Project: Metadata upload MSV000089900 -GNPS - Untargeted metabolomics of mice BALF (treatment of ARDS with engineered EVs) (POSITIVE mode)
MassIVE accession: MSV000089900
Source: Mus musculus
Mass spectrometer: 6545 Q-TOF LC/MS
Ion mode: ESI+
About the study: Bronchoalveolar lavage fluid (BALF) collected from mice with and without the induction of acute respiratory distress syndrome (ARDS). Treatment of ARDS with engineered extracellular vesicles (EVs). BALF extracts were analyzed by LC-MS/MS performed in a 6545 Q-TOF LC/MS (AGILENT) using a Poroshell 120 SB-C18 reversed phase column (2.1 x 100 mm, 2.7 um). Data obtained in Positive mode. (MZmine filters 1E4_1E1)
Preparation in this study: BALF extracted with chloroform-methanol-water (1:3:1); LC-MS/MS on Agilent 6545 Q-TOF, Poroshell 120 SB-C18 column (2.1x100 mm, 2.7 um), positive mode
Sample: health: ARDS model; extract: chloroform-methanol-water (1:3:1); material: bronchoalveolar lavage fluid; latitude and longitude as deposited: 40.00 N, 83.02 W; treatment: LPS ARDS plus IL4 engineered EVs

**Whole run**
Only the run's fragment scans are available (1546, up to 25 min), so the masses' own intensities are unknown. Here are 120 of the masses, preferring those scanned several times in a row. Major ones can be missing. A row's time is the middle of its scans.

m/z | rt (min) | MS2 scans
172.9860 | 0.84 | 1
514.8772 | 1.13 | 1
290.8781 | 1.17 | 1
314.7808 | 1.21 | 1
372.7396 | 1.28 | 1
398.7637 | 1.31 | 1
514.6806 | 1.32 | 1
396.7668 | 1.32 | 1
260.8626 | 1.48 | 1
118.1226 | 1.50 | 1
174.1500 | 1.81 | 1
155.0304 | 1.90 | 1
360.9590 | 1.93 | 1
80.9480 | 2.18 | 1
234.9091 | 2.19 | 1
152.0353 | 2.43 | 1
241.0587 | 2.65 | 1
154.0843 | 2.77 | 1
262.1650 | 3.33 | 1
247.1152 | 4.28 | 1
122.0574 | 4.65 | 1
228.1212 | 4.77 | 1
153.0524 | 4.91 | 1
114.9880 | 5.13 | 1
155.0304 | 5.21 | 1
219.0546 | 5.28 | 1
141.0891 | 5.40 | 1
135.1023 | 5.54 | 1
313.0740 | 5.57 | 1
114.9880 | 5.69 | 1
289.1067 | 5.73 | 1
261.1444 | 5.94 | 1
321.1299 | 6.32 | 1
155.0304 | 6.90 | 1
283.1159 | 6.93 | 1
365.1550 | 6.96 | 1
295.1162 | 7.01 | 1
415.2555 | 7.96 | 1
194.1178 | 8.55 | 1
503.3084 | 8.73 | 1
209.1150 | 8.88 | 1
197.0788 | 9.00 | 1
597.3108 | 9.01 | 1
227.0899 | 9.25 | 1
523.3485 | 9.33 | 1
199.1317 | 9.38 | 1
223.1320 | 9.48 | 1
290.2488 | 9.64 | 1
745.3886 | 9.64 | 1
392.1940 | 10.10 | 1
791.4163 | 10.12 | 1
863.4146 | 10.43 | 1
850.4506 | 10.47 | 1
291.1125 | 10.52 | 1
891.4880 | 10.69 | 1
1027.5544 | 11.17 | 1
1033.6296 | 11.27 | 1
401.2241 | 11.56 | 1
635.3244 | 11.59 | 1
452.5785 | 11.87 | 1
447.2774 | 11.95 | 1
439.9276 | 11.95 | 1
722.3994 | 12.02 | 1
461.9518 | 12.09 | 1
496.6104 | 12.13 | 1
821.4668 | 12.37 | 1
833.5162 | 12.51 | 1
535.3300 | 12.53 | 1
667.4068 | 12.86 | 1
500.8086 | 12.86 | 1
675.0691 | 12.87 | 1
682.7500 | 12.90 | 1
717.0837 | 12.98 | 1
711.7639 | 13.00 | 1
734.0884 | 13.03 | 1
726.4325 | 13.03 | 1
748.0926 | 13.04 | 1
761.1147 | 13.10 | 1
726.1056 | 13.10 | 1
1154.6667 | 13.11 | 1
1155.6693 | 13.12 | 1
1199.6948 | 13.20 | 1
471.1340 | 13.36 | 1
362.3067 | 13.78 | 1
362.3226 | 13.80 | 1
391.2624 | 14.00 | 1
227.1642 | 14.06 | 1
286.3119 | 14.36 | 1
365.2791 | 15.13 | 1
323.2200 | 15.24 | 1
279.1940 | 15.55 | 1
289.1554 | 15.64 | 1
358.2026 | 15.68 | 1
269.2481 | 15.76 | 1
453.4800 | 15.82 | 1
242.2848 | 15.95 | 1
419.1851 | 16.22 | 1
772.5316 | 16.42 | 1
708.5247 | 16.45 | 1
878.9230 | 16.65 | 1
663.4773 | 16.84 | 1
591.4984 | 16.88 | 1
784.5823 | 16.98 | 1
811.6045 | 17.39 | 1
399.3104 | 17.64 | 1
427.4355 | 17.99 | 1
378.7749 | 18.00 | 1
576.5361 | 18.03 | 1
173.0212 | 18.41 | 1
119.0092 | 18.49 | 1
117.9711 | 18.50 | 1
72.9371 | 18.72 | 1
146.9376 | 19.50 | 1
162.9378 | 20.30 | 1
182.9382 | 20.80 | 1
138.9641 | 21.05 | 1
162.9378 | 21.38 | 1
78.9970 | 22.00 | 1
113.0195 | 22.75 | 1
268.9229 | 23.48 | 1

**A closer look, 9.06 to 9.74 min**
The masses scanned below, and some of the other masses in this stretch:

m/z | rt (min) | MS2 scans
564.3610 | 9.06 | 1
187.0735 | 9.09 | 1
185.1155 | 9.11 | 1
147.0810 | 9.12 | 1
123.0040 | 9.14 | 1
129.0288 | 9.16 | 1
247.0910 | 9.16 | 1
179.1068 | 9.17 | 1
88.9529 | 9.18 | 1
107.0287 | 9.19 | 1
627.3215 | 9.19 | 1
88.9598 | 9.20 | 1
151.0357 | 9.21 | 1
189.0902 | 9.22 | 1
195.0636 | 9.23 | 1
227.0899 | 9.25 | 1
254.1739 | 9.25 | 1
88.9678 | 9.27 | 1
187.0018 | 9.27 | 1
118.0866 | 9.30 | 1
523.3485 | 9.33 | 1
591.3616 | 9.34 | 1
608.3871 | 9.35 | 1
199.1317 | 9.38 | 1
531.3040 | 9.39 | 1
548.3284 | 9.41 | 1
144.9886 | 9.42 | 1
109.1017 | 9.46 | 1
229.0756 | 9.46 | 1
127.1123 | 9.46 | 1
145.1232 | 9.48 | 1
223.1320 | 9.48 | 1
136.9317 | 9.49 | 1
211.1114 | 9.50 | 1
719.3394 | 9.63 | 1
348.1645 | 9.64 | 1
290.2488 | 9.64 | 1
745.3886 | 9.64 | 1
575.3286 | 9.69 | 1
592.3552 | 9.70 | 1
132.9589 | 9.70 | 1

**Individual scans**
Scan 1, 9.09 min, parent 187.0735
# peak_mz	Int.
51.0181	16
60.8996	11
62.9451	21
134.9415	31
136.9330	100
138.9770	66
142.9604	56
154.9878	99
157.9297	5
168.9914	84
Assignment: Tentative composition C10H12NaO2+. This ion alone may not settle the call. Much of the strong signal is not assigned to this ion.

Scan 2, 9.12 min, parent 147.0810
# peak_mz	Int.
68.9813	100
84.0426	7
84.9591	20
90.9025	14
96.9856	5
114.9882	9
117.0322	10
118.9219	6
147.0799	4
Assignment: Tentative composition C10H11O+. Much of the strong signal is not assigned to this ion.

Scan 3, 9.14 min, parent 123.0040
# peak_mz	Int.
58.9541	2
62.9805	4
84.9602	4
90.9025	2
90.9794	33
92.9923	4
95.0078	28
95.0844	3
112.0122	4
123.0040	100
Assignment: Likely inorganic or metal-containing ion.

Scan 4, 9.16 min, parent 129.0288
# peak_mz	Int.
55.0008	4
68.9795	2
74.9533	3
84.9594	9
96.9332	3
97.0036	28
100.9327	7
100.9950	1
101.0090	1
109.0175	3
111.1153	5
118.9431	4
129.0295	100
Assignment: Likely inorganic or metal-containing ion. A better scan would help confirm this.

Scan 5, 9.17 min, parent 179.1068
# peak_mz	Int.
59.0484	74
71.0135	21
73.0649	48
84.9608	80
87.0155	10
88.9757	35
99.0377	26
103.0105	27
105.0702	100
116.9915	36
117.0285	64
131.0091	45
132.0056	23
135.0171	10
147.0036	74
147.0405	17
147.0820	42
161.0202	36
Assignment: Ion C11H15O2+, likely [M+H]+ of C11H14O2; structure open. Much of the strong signal is not assigned to this ion.

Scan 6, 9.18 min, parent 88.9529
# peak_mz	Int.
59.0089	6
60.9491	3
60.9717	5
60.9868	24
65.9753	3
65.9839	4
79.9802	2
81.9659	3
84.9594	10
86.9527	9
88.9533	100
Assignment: Likely inorganic or metal-containing ion.

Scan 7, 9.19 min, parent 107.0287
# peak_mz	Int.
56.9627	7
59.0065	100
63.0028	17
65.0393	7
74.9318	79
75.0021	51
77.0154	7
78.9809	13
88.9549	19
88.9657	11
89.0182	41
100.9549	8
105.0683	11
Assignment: Mass differences fit H2O to 89.0182, CH4O to 75.0021.

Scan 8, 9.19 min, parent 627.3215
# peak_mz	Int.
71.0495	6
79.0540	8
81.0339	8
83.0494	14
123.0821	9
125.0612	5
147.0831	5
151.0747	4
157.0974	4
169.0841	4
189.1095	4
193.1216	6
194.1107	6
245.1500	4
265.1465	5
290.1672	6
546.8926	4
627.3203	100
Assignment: No confident match or formula.

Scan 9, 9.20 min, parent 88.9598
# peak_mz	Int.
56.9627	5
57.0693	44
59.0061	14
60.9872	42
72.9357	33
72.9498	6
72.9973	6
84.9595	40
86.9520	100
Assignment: Likely inorganic or metal-containing ion.

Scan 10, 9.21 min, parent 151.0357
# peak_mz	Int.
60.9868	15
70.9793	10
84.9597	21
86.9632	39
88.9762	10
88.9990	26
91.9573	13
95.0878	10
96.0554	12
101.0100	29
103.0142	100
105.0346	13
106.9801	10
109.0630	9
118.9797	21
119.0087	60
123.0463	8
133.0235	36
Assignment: Mass differences fit CH4O to 119.0087.

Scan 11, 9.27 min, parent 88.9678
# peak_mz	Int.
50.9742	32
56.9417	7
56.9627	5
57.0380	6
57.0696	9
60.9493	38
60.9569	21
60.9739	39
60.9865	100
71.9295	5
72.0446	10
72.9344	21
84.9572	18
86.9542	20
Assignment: Likely inorganic or metal-containing ion. A better scan would help confirm this.

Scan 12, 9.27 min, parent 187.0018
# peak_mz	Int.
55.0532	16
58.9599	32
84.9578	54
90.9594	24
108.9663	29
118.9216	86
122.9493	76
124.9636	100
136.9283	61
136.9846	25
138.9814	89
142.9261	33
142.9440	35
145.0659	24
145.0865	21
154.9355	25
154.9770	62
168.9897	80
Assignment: Tentative composition C4H12O2PS2+. Much of the strong signal is not assigned to this ion.

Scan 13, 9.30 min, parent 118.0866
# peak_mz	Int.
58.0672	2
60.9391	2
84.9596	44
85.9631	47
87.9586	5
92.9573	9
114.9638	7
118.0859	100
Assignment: Likely inorganic or metal-containing ion.

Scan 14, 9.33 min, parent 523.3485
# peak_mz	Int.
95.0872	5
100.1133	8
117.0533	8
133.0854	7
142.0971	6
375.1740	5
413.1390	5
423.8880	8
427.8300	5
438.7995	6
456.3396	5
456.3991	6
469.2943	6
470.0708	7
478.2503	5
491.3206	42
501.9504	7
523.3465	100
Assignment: Mass differences fit CH4O to 491.3206.

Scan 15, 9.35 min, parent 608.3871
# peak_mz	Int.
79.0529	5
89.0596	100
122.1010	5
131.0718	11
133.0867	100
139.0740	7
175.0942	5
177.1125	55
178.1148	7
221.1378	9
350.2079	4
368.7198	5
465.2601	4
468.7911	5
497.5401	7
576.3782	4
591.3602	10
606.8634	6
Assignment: Likely HO-PEG13-OH, OCCOCCOCCOCCOCCOCCOCCOCCOCCOCCOCCOCCOCCO (C26H54O14, [M+NH4]+). A better scan would help confirm this.
Assigned peaks: 89.0596 C4H9O2+ from *CCOCCO; 133.0867 C6H13O3+ from *CCOCCOCCO; 177.1125 C8H17O4+ from *CCOCCOCCOCCO; 221.1378 C10H21O5+ from *CCOCCOCCOCCOCCO; 591.3602 C26H55O14+ loss of NH3
Structure candidates for C26H54O14 [M+NH4]+, most likely first: HO-PEG13-OH, OCCOCCOCCOCCOCCOCCOCCOCCOCCOCCOCCOCCOCCO 0.79; something else 0.21

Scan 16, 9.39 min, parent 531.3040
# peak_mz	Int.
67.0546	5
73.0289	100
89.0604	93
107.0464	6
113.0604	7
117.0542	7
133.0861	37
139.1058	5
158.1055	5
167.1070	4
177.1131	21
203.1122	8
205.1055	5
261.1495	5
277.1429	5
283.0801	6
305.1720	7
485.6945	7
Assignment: Tentative composition C23H47O13+.
Assigned peaks: 67.0546 C5H7+; 73.0289 C3H5O2+; 89.0604 C4H9O2+; 113.0604 C6H9O2+; 117.0542 C5H9O3+; 133.0861 C6H13O3+; 167.1070 C10H15O2+; 177.1131 C8H17O4+; 261.1495 C16H21O3+; 277.1429 C16H21O4+
Structure candidates for C23H46O13 [M+H]+, most likely first: O=C(O)CCOCCOCCOCCOCCOCCOCCOCCOCCOCCOCCO 0.11; O=COCCOCCOCCOCCOCCOCCOCCOCCOCCOCCOCCO (in silico) 0.07; COC(=O)COCCOCCOCCOCCOCCOCCOCCOCCOCCOCCO 0.06; something else 0.76

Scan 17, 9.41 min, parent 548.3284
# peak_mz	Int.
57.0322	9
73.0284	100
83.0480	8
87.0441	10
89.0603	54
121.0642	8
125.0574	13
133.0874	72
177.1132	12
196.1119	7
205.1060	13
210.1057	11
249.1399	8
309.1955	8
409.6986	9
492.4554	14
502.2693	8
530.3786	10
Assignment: [M+NH4]+ of C23H46O13; best candidate, uncertain: O=C(O)CCOCCOCCOCCOCCOCCOCCOCCOCCOCCOCCO.
Assigned peaks: 73.0284 C3H5O2+; 87.0441 C4H7O2+; 89.0603 C4H9O2+; 121.0642 C8H9O+; 133.0874 C6H13O3+; 177.1132 C8H17O4+; 196.1119 C14H14N+; 210.1057 C15H14O+•
Structure candidates for C23H46O13 [M+NH4]+, most likely first: O=C(O)CCOCCOCCOCCOCCOCCOCCOCCOCCOCCOCCO 0.68; something else 0.32

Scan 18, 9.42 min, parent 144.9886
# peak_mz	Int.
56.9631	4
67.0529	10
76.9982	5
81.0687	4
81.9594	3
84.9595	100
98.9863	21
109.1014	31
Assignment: Likely inorganic or metal-containing ion.

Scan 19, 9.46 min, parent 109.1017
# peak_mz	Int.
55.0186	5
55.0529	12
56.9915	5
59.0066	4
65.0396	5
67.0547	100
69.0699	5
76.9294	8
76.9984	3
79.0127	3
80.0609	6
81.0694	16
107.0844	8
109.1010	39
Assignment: Ion formula C8H13+; adduct and structure open. A better scan would help confirm this.
Assigned peaks: 65.0396 C5H5+ loss of C3H8; 67.0547 C5H7+ loss of C3H6; 69.0699 C5H9+ loss of C3H4; 81.0694 C6H9+ loss of C2H4; 109.1010 precursor

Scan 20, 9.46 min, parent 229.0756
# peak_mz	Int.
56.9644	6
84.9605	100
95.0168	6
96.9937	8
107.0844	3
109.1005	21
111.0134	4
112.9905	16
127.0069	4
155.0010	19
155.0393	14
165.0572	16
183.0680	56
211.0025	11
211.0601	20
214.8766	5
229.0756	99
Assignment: Reads as calcium adduct ion (CaC9H17O4+).

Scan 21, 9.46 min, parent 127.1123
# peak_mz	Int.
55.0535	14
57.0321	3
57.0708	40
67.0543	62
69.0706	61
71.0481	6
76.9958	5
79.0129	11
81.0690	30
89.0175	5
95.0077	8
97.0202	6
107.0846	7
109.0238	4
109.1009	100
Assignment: Ion C8H15O+, likely [M+H]+ of C8H14O; structure open. Class: Organooxygen compounds.
Assigned peaks: 55.0535 C4H7+ loss of C4H8O; 57.0708 C4H9+ loss of C4H6O; 67.0543 C5H7+ loss of C3H8O; 69.0706 C5H9+ loss of C3H6O; 109.1009 C8H13+ loss of H2O
Structure candidates for C8H14O [M+H]+, most likely first: sulcatone, CC(=O)CCC=C(C)C 0.22; 5-Octen-2-one, CCC=CCCC(C)=O 0.07; 3,3-dimethylcyclohexan-1-one, CC1(C)CCCC(=O)C1 0.04; 5-Methyl-5-hepten-2-one, CC=C(C)CCC(C)=O 0.03; something else 0.64

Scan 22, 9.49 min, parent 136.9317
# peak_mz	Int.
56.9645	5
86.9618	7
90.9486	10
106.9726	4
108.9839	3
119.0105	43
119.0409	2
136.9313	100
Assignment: Likely inorganic or metal-containing ion. A better scan would help confirm this.

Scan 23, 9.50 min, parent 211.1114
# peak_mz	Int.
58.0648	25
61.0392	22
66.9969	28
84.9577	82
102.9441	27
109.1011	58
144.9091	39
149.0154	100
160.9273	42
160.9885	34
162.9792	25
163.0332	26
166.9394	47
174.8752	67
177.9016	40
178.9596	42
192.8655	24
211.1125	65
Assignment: Not annotated.

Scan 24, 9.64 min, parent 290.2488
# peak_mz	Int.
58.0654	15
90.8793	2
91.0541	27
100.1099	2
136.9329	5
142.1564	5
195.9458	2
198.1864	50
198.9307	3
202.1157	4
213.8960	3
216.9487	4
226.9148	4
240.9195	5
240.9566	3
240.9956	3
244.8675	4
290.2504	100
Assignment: [M+H]+ of C19H31NO; best candidate, uncertain: Bencyclane, CN(C)CCCOC1(Cc2ccccc2)CCCCCC1. A better scan would help confirm this.
Assigned peaks: 58.0654 C3H8N+; 91.0541 C7H7+; 198.1864 C12H24NO+ loss of C7H8; 290.2504 precursor
Structure candidates, most likely first: Bencyclane, CN(C)CCCOC1(Cc2ccccc2)CCCCCC1 as [M+H]+ 0.52; mepiperphenidol, CC(C)C(c1ccccc1)C(O)CC[N+]1(C)CCCCC1 as [M]+ 0.05; something else 0.43

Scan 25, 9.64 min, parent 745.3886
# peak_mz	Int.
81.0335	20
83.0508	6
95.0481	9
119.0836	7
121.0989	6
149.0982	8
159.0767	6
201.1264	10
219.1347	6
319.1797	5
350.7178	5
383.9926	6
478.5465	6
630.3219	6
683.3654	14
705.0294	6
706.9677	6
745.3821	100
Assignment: No annotation.

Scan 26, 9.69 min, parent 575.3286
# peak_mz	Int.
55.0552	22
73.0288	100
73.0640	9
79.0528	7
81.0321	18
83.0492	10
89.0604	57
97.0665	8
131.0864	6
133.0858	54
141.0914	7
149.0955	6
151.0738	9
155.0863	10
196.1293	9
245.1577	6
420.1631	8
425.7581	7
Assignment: Ion C25H51O14+, likely [M+H]+ of C25H50O14; structure open. Class: Carboxylic acids and derivatives. A better scan would help confirm this.
Assigned peaks: 55.0552 C4H7+; 73.0288 C3H5O2+; 73.0640 C4H9O+; 83.0492 C5H7O+; 89.0604 C4H9O2+; 131.0864 C10H11+; 133.0858 C6H13O3+; 141.0914 C8H13O2+; 149.0955 C10H13O+; 155.0863 C12H11+
Structure candidates for C25H50O14 [M+H]+, most likely first: O=COCCOCCOCCOCCOCCOCCOCCOCCOCCOCCOCCOCCO (in silico) 0.13; O=C(O)CCOCCOCCOCCOCCOCCOCCOCCOCCOCCOCCOCCO 0.04; COC(=O)COCCOCCOCCOCCOCCOCCOCCOCCOCCOCCOCCO 0.03; something else 0.80

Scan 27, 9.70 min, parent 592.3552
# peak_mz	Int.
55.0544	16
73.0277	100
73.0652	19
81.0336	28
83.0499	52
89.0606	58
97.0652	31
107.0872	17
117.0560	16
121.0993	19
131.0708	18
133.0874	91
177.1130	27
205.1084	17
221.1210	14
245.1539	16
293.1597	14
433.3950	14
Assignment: Appears at about the same time as scan 26, and the two masses fit one molecule, C25H50O14, as [M+H]+ there and [M+NH4]+ here. The ion is then C25H54NO14+.
Assigned peaks: 55.0544 C4H7+; 73.0277 C3H5O2+; 73.0652 C4H9O+; 81.0336 C5H5O+; 83.0499 C5H7O+; 89.0606 C4H9O2+; 97.0652 C6H9O+; 117.0560 C5H9O3+; 131.0708 C6H11O3+; 177.1130 C8H17O4+; 205.1084 C9H17O5+; 221.1210 C16H15N+•; 245.1539 C16H21O2+; 293.1597 C13H25O7+

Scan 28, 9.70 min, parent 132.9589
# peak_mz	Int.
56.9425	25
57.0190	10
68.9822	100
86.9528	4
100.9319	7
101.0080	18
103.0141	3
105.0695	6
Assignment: Likely inorganic or metal-containing ion.

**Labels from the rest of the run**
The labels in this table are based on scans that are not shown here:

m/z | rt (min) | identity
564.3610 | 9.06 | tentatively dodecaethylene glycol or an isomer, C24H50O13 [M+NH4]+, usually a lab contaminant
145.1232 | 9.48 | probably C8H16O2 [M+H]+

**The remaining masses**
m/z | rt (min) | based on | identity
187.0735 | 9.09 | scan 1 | tentatively C10H12NaO2+ (the spectrum may be mixed)
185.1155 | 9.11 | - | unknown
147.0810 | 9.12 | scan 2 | tentatively C10H11O+ (the spectrum may be mixed)
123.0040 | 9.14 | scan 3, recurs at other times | probably an inorganic or metal-containing ion (perhaps background, or a peak's tail)
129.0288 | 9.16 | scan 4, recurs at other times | probably an inorganic or metal-containing ion (perhaps background, or a peak's tail)
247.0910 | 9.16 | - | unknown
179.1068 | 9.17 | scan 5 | probably C11H14O2 [M+H]+ (the spectrum may be mixed)
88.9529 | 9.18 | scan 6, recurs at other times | probably an inorganic or metal-containing ion (perhaps background, or a peak's tail)
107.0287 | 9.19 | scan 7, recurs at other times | unknown (perhaps background, or a peak's tail)
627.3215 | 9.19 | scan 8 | unknown
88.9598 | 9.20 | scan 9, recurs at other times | probably an inorganic or metal-containing ion (perhaps background, or a peak's tail)
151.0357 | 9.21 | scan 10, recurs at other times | unknown (perhaps background, or a peak's tail)
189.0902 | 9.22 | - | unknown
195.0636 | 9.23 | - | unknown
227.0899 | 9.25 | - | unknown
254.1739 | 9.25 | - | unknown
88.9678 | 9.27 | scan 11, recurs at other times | probably an inorganic or metal-containing ion (perhaps background, or a peak's tail)
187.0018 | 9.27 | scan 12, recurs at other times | tentatively C4H12O2PS2+ (the spectrum may be mixed) (perhaps background, or a peak's tail)
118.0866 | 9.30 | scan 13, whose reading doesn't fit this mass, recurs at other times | unknown (perhaps background, or a peak's tail)
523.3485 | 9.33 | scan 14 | unknown
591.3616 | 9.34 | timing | probably [M+H]+ of the molecule that gives 608.3871 (likely HO-PEG13-OH), usually a lab contaminant
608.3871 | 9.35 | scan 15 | likely HO-PEG13-OH, C26H54O14 [M+NH4]+, usually a lab contaminant
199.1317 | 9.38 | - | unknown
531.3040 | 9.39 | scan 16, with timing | probably [M+H]+ of the molecule that gives 548.3284 (tentatively O=C(O)CCOCCOCCOCCOCCOCCOCCOCCOCCOCCOCCO), usually a lab contaminant
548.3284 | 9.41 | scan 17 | tentatively O=C(O)CCOCCOCCOCCOCCOCCOCCOCCOCCOCCOCCO, C23H46O13 [M+NH4]+, usually a lab contaminant
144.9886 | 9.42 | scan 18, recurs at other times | probably an inorganic or metal-containing ion (perhaps background, or a peak's tail)
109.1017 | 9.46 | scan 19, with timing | probably [M+H-2H2O]+ of the molecule that gives 145.1232 (C8H16O2)
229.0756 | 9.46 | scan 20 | probably a calcium adduct ion
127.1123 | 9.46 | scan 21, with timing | probably [M+H-H2O]+ of the molecule that gives 145.1232 (C8H16O2)
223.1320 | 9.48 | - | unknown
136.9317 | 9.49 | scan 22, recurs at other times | probably an inorganic or metal-containing ion (perhaps background, or a peak's tail)
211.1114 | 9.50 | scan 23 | unknown
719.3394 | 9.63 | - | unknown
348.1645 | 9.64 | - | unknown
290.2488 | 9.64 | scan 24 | tentatively Bencyclane, C19H31NO [M+H]+
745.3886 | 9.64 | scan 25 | unknown
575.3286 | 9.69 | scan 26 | probably C25H50O14 [M+H]+
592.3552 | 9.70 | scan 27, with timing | probably [M+NH4]+ of the molecule that gives 575.3286 (C25H50O14)
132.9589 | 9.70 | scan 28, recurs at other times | probably an inorganic or metal-containing ion (perhaps background, or a peak's tail)

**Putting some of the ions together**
- At 9.35 min, 2 masses probably come from one molecule, likely HO-PEG13-OH (C26H54O14), usually a lab contaminant: 608.3871 [M+NH4]+ and 591.3616 [M+H]+.
- At 9.41 min, 2 masses probably come from one molecule, tentatively O=C(O)CCOCCOCCOCCOCCOCCOCCOCCOCCOCCOCCO (C23H46O13), usually a lab contaminant: 548.3284 [M+NH4]+ and 531.3040 [M+H]+.
- At 9.48 min, 3 masses probably come from one molecule, C8H16O2: 145.1232 [M+H]+, 127.1123 [M+H-H2O]+ and 109.1017 [M+H-2H2O]+.
- At 9.69 min, 2 masses probably come from one molecule, C25H50O14: 575.3286 [M+H]+ and 592.3552 [M+NH4]+.